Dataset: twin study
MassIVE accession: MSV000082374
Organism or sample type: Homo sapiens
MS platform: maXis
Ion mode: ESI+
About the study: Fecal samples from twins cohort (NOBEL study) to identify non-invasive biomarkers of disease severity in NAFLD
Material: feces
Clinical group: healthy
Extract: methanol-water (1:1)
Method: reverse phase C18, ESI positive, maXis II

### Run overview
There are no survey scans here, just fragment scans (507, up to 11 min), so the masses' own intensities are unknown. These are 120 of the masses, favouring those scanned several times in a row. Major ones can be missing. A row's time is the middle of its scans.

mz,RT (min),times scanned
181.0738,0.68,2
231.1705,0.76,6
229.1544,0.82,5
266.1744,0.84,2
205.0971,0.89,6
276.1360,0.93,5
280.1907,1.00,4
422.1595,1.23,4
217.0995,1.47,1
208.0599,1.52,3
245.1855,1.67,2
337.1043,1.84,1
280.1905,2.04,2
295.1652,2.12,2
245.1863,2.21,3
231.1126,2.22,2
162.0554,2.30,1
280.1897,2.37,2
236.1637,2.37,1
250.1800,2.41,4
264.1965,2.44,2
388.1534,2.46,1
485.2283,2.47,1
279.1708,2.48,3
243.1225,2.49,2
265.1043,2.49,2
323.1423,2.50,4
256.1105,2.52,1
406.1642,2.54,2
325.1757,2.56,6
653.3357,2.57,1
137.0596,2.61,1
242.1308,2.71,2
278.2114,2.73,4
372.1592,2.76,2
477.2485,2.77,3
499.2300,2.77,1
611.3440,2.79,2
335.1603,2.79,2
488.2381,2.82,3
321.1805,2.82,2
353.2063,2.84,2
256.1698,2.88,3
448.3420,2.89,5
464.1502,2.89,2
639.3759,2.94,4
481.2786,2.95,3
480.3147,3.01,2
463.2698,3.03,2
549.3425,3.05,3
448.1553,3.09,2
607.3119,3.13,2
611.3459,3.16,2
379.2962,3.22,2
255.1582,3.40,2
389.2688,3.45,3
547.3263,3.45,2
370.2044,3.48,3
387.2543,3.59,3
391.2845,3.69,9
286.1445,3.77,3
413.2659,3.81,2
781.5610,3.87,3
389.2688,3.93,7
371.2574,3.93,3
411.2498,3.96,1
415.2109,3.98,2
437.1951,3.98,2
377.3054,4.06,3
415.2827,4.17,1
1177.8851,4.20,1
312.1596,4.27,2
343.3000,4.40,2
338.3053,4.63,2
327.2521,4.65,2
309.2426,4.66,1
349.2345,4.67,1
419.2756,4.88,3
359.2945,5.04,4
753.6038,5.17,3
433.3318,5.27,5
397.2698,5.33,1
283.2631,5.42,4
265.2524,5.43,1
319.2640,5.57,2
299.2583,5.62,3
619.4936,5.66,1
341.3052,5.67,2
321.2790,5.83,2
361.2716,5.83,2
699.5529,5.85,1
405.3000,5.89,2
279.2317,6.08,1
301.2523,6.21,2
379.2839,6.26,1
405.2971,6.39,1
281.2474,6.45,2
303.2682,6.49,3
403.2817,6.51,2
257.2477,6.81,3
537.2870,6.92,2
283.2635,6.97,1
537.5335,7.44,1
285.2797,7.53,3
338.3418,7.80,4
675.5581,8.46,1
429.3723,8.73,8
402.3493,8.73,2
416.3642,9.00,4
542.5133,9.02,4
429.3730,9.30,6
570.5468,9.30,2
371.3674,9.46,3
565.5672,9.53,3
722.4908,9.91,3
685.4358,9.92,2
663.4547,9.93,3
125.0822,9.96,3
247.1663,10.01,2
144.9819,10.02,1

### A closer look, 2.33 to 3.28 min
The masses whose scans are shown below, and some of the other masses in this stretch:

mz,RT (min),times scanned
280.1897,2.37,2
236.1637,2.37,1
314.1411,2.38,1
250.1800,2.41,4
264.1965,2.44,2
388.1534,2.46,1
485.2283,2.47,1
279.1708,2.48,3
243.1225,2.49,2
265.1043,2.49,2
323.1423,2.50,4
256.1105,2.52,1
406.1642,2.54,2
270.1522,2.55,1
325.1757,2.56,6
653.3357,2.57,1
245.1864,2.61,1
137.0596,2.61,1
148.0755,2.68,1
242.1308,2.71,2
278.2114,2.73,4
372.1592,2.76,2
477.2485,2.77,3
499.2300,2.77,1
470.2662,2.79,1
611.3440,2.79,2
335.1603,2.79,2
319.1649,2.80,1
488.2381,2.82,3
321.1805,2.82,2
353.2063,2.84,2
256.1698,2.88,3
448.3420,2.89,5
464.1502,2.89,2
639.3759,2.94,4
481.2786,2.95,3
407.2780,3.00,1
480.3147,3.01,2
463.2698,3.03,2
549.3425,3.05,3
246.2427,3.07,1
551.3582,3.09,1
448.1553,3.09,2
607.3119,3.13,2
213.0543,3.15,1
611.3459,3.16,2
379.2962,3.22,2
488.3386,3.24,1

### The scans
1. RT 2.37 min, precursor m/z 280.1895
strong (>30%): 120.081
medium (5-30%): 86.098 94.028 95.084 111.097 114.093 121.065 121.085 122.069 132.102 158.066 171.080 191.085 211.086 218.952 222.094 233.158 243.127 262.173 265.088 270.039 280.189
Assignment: Ion formula probably C16H26NO3+.
Annotated peaks:
m/z 94.028 C5H4NO+
m/z 95.084 C7H11+
m/z 120.081 C8H10N+
m/z 121.065 C8H9O+
m/z 132.102 C6H14NO2+
m/z 280.189 precursor

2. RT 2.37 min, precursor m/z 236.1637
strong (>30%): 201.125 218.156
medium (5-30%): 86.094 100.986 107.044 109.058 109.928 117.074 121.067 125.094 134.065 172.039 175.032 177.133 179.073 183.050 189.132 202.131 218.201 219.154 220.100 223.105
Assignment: The ion is C14H22NO2+. Much of the strong signal is not assigned to this ion.

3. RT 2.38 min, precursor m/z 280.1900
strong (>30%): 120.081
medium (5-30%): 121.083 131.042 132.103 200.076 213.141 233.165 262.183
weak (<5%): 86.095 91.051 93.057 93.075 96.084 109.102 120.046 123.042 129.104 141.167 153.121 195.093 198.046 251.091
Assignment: The ion is C16H26NO3+. This scan alone may not settle the call.

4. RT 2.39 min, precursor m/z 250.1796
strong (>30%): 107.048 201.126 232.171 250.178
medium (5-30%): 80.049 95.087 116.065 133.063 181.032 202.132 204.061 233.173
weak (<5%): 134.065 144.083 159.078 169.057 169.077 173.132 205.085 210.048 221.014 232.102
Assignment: The ion is C15H24NO2+. This scan alone may not settle the call.

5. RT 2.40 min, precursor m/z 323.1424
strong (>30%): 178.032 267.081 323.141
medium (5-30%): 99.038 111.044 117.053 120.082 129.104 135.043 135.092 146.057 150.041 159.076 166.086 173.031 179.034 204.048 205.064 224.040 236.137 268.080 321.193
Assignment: Likely formula C16H22N2O3S ([M+H]+, ion C16H23N2O3S+). This scan alone may not settle the call.
Annotated peaks:
m/z 111.044 C6H7O2+
m/z 117.053 C5H9O3+
m/z 135.043 C8H7O2+
m/z 135.092 C8H11N2+
m/z 150.041 C7H6N2O2+•
m/z 159.076 C6H11N2O3+
m/z 166.086 C9H12NO2+
m/z 178.032 C9H8NOS+
m/z 204.048 C11H10NOS+
m/z 205.064 C7H13N2O3S+
m/z 323.141 precursor

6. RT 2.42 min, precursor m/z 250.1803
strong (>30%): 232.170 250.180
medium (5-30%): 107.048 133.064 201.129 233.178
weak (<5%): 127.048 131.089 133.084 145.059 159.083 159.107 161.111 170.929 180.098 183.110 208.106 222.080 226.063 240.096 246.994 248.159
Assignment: The ion is C15H24NO2+. This scan alone may not settle the call.
Annotated peaks:
m/z 107.048 C7H7O+
m/z 133.064 C9H9O+
m/z 232.170 C15H22NO+ (loss of H2O)
m/z 250.180 precursor

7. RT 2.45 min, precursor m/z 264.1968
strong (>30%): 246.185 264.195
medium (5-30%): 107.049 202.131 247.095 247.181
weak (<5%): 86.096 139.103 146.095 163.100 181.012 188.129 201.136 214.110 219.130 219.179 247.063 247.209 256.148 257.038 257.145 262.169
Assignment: Likely formula C16H25NO2 ([M+H]+, ion C16H26NO2+).
Annotated peaks:
m/z 86.096 C5H12N+
m/z 107.049 C7H7O+
m/z 146.095 C10H12N+
m/z 246.185 C16H24NO+ (loss of H2O)
m/z 264.195 precursor
Possible structures for C16H25NO2 [M+H]+ (probability):
Tramadol, COc1cccc(C2(O)CCCCC2CN(C)C)c1, p=0.33
something else, p=0.67

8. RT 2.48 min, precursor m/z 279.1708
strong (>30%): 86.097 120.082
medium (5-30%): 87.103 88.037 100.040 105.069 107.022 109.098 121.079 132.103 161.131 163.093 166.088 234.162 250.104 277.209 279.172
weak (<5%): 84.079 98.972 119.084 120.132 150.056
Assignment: The ion is C15H23N2O3+. This scan alone may not settle the call. Much of the strong signal is not assigned to this ion.

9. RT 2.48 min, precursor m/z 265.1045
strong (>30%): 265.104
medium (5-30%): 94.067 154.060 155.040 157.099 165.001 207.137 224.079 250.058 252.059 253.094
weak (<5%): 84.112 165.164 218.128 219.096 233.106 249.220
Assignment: The ion is C12H18NaO5+. Another ion of the same compound would help confirm this.

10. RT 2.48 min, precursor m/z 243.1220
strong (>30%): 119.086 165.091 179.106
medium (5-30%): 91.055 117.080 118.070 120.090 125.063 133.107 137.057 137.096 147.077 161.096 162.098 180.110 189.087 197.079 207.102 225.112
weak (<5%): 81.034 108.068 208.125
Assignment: Likely formula C12H18O5 ([M+H]+, ion C12H19O5+).
Annotated peaks:
m/z 81.034 C5H5O+
m/z 119.086 C9H11+
m/z 137.096 C9H13O+
m/z 161.096 C11H13O+
m/z 165.091 C10H13O2+ (loss of C2H6O3)
m/z 179.106 C11H15O2+ (loss of CH2O2 + H2O)
m/z 197.079 C10H13O4+ (loss of C2H6O)
m/z 225.112 C12H17O4+ (loss of H2O)
Possible structures for C12H18O5 [M+H]+ (probability):
O=C(O)CCC12CCCCC1(O)OC(=O)CC2, p=0.10
O=C(O)CCC1(CCC(=O)O)CCCCC1=O, p=0.09
O=C(O)CCCCC1C(=O)CCC1CC(=O)O (in silico), p=0.07
CC1CCC(CC(=O)O)C(CCC(=O)O)C1=O, p=0.05
3-[3-(2-carboxyethyl)-2-oxocyclohexyl]propanoic acid, O=C(O)CCC1CCCC(CCC(=O)O)C1=O, p=0.04
something else, p=0.65

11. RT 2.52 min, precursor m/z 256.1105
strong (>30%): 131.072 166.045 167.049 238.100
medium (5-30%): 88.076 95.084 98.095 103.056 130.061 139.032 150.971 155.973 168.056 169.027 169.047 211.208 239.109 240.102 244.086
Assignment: [M+H]+ of C13H18ClNO2; a weak lead is Radafaxine, CC1NC(C)(C)COC1(O)c1cccc(Cl)c1 or something close to it.
Annotated peaks:
m/z 88.076 C4H10NO+
m/z 95.084 C7H11+
m/z 131.072 C9H9N+•
m/z 167.049 C9H10ClN+•
m/z 238.100 C13H17ClNO+ (loss of H2O)
Possible structures for C13H18ClNO2 [M+H]+ (probability):
Radafaxine, CC1NC(C)(C)COC1(O)c1cccc(Cl)c1, p=0.33
hydroxybupropion, CC(NC(C)(C)CO)C(=O)c1cccc(Cl)c1, p=0.20
2-(4-chlorophenyl)-3,5,5-trimethylmorpholin-2-ol, CC1NC(C)(C)COC1(O)c1ccc(Cl)cc1, p=0.15
something else, p=0.32

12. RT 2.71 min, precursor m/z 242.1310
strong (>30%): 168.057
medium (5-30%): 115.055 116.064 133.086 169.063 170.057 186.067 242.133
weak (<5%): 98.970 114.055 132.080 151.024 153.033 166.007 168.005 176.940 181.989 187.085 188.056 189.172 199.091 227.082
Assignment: Best structure, with high confidence: threo-Dihydrobupropion, CC(NC(C)(C)C)C(O)c1cccc(Cl)c1 (C13H20ClNO, [M+H]+).
Annotated peaks:
m/z 115.055 C9H7+
m/z 168.057 C9H11ClN+ (loss of C4H10O)
m/z 186.067 C9H13ClNO+ (piece *NC(C)C(O)c1cccc(Cl)c1)
Possible structures for C13H20ClNO [M+H]+ (probability):
threo-Dihydrobupropion, CC(NC(C)(C)C)C(O)c1cccc(Cl)c1, p=0.92
something else, p=0.08

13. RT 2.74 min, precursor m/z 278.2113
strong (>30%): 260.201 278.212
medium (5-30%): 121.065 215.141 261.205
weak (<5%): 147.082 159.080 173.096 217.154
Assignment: Neutral formula C17H27NO2 ([M+H]+); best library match Venlafaxine, SMILES COc1ccc(C(CN(C)C)C2(O)CCCCC2)cc1.
Annotated peaks:
m/z 121.065 C8H9O+
m/z 215.141 C15H19O+
m/z 260.201 C17H26NO+ (loss of H2O)
m/z 278.212 precursor

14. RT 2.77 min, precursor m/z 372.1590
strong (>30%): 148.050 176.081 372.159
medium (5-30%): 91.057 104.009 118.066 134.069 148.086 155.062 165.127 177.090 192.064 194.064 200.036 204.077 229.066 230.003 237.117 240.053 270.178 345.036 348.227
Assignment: Tentatively Trazodone, O=c1n(CCCN2CCN(c3cccc(Cl)c3)CC2)nc2ccccn12 (C19H22ClN5O, [M+H]+).
Annotated peaks:
m/z 148.050 C7H6N3O+
m/z 148.086 C8H10N3+
m/z 155.062 C9H12Cl+
m/z 165.127 C11H17O+
m/z 176.081 C9H10N3O+
m/z 177.090 C6H14ClN4+
m/z 192.064 C5H11ClN5O+
m/z 372.159 precursor
Possible structures for C19H22ClN5O [M+H]+ (probability):
Trazodone, O=c1n(CCCN2CCN(c3cccc(Cl)c3)CC2)nc2ccccn12, p=0.56
O=c1n(CCCN2CCN(c3ccc(Cl)cc3)CC2)nc2ccccn12, p=0.05
something else, p=0.39

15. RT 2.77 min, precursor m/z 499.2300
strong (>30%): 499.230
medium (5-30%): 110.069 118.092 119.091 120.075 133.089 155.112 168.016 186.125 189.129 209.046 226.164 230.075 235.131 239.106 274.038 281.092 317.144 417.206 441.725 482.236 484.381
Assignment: The ion is C26H36NaO8+. Another ion of the same compound would help confirm this.

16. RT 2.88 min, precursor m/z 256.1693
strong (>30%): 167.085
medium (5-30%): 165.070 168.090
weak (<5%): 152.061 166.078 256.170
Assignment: The ion is C17H22NO+.
Annotated peaks:
m/z 167.085 C13H11+ (loss of C4H11NO)
m/z 256.170 precursor

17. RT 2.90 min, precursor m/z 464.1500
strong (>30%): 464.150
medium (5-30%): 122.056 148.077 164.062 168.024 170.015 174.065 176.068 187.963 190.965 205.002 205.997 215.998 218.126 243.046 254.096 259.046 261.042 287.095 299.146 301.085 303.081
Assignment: Ion formula probably C23H28Cl2N3O3+.
Annotated peaks:
m/z 164.062 C13H8+•
m/z 174.065 C9H8N3O+
m/z 190.965 C7H5Cl2O2+
m/z 205.002 C9H4ClN3O+•
m/z 215.998 C9H8Cl2NO+
m/z 254.096 C19H12N+
m/z 261.042 C13H10ClN2O2+
m/z 301.085 C14H19Cl2N2O+
m/z 303.081 C20H14ClN+•
m/z 464.150 precursor
Possible structures for C23H27Cl2N3O3 [M+H]+ (probability):
O=C1CCc2ccc(OCCCC[N+]3([O-])CCN(c4cccc(Cl)c4Cl)CC3)cc2N1, p=0.21
O=C1CCc2ccc(OCCCCN3CCN(c4ccc(O)c(Cl)c4Cl)CC3)cc2N1, p=0.16
O=C1CCc2ccc(OCCCCN3CC[N+]([O-])(c4cccc(Cl)c4Cl)CC3)cc2N1, p=0.09
O=C1CCc2ccc(OCCC(O)CN3CCN(c4cccc(Cl)c4Cl)CC3)cc2N1 (in silico), p=0.03
something else, p=0.51

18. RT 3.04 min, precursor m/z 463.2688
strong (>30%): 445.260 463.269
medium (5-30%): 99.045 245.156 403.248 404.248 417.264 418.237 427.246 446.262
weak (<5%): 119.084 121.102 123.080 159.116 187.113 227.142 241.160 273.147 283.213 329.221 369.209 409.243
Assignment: Ion formula probably C26H39O7+. This scan alone may not settle the call.

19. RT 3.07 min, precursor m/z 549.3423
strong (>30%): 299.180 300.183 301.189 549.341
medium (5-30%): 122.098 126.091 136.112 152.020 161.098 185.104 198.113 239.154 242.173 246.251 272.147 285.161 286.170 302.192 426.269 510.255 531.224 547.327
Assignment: Likely formula C32H44N4O4 ([M+H]+, ion C32H45N4O4+). This scan alone may not settle the call.
Annotated peaks:
m/z 126.091 C7H12NO+
m/z 136.112 C9H14N+
m/z 198.113 C13H14N2+•
m/z 239.154 C16H19N2+
m/z 242.173 C13H24NO3+
m/z 272.147 C11H20N4O4+•
m/z 285.161 C22H21+
m/z 286.170 C22H22+•
m/z 299.180 C23H23+
m/z 300.183 C18H24N2O2+•
m/z 301.189 C18H25N2O2+
m/z 549.341 precursor

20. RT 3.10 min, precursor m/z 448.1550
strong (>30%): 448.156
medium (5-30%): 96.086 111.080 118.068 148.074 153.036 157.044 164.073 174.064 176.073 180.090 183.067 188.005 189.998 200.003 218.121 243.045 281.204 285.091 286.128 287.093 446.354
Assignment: Tentatively Aripiprazole, O=C1CCc2ccc(OCCCCN3CCN(c4cccc(Cl)c4Cl)CC3)cc2N1 (C23H27Cl2N3O2, [M+H]+).

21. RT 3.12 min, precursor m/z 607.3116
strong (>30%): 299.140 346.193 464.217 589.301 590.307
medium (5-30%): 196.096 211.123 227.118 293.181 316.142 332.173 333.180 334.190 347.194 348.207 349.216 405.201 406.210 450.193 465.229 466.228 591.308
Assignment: Ion formula probably C33H43N4O7+. Class: Tetrapyrroles and derivatives. This scan alone may not settle the call.
Annotated peaks:
m/z 196.096 C10H14NO3+
m/z 211.123 C14H15N2+
m/z 227.118 C14H15N2O+
m/z 293.181 C11H25N4O5+
m/z 316.142 C20H18N3O+
m/z 332.173 C21H22N3O+
m/z 333.180 C18H25N2O4+
m/z 334.190 C21H24N3O+
m/z 346.193 C24H26O2+•
m/z 348.207 C22H26N3O+
m/z 349.216 C24H29O2+
m/z 405.201 C21H29N2O6+
m/z 406.210 C24H28N3O3+
m/z 464.217 C26H30N3O5+
m/z 465.229 C31H31NO3+•
m/z 589.301 C33H41N4O6+ (loss of H2O)

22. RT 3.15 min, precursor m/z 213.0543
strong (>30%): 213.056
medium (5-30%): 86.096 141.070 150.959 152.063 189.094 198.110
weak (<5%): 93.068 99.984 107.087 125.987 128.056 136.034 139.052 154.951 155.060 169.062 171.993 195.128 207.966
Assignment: Small ions: 141.070 C11H9+.

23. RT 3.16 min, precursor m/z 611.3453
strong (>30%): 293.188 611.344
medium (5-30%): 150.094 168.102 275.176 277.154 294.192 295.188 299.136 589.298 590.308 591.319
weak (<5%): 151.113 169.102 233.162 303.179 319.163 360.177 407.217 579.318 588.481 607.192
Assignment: Likely formula C33H46N4O7 ([M+H]+, ion C33H47N4O7+). This scan alone may not settle the call.
Annotated peaks:
m/z 168.102 C9H14NO2+
m/z 275.176 C16H23N2O2+
m/z 277.154 C15H21N2O3+
m/z 293.188 C21H25O+
m/z 295.188 C17H27O4+
m/z 299.136 C17H19N2O3+
m/z 611.344 precursor

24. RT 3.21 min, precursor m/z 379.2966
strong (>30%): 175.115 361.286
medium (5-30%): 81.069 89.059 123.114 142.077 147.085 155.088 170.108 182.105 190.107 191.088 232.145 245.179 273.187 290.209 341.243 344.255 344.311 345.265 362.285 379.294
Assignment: Ion formula probably C22H39N2O3+. This scan alone may not settle the call.

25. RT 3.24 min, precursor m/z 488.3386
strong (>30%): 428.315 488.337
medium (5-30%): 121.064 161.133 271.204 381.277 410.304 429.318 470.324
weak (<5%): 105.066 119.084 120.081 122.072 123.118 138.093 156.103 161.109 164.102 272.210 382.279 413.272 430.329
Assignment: Likely formula C29H45NO5 ([M+H]+, ion C29H46NO5+). Class: Steroids and steroid derivatives.
Annotated peaks:
m/z 119.084 C9H11+
m/z 121.064 C8H9O+
m/z 271.204 C19H27O+
m/z 381.277 C26H37O2+
m/z 410.304 C27H40NO2+ (loss of C2H6O3)
m/z 428.315 C27H42NO3+ (loss of C2H4O2)
m/z 430.329 C27H44NO3+ (loss of C2H2O2)
m/z 470.324 C29H44NO4+ (loss of H2O)
m/z 488.337 precursor

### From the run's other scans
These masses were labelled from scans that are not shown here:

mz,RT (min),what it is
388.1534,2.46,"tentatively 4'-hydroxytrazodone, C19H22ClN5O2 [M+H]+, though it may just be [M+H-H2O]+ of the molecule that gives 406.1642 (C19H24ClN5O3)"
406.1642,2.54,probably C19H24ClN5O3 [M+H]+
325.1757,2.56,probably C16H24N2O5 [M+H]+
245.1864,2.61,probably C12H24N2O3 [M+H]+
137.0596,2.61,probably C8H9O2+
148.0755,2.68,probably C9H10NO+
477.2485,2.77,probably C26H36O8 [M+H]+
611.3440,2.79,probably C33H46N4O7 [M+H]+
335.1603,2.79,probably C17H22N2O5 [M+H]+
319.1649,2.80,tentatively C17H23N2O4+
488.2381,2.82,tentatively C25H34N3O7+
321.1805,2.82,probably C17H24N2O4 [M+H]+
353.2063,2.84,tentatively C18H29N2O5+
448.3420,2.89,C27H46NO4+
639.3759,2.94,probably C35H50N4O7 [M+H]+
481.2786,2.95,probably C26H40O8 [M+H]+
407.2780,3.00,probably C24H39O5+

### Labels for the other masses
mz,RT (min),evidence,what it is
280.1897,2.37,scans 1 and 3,tentatively C16H26NO3+
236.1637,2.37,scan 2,probably C14H22NO2+ (the spectrum may be mixed)
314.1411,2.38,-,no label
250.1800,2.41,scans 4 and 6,probably C15H24NO2+
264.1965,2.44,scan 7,probably C16H25NO2 [M+H]+
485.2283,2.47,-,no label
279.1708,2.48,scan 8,probably C15H23N2O3+ (the spectrum may be mixed)
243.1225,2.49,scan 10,probably C12H18O5 [M+H]+
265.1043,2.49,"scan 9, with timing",probably [M+Na]+ of the molecule that gives 243.1225 (C12H18O5)
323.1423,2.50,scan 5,probably C16H22N2O3S [M+H]+
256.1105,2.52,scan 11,"tentatively Radafaxine or an isomer, C13H18ClNO2 [M+H]+"
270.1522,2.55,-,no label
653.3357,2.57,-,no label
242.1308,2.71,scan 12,"threo-Dihydrobupropion, C13H20ClNO [M+H]+"
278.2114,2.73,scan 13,"putatively Venlafaxine, C17H27NO2 [M+H]+"
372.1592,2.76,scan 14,"tentatively Trazodone, C19H22ClN5O [M+H]+"
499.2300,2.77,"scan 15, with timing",probably [M+Na]+ of the molecule that gives 477.2485 (C26H36O8)
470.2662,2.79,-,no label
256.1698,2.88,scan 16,C17H22NO+
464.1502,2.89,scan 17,tentatively C23H28Cl2N3O3+
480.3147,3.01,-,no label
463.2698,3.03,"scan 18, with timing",probably [M+H-H2O]+ of the molecule that gives 481.2786 (C26H40O8)
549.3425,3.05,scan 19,probably C32H44N4O4 [M+H]+
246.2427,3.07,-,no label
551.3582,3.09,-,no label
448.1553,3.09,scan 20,"tentatively Aripiprazole, C23H27Cl2N3O2 [M+H]+"
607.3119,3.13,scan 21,tentatively C33H43N4O7+
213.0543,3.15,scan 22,no label
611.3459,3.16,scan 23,probably C33H46N4O7 [M+H]+
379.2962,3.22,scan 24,tentatively C22H39N2O3+
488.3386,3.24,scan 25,probably C29H45NO5 [M+H]+

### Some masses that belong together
- At 2.49 min, 2 masses probably come from one molecule, C12H18O5: 243.1225 [M+H]+ and 265.1043 [M+Na]+.
- At 2.77 min, 2 masses probably come from one molecule, C26H36O8: 477.2485 [M+H]+ and 499.2300 [M+Na]+.
- At 2.95 min, 2 masses probably come from one molecule, C26H40O8: 481.2786 [M+H]+ and 463.2698 [M+H-H2O]+.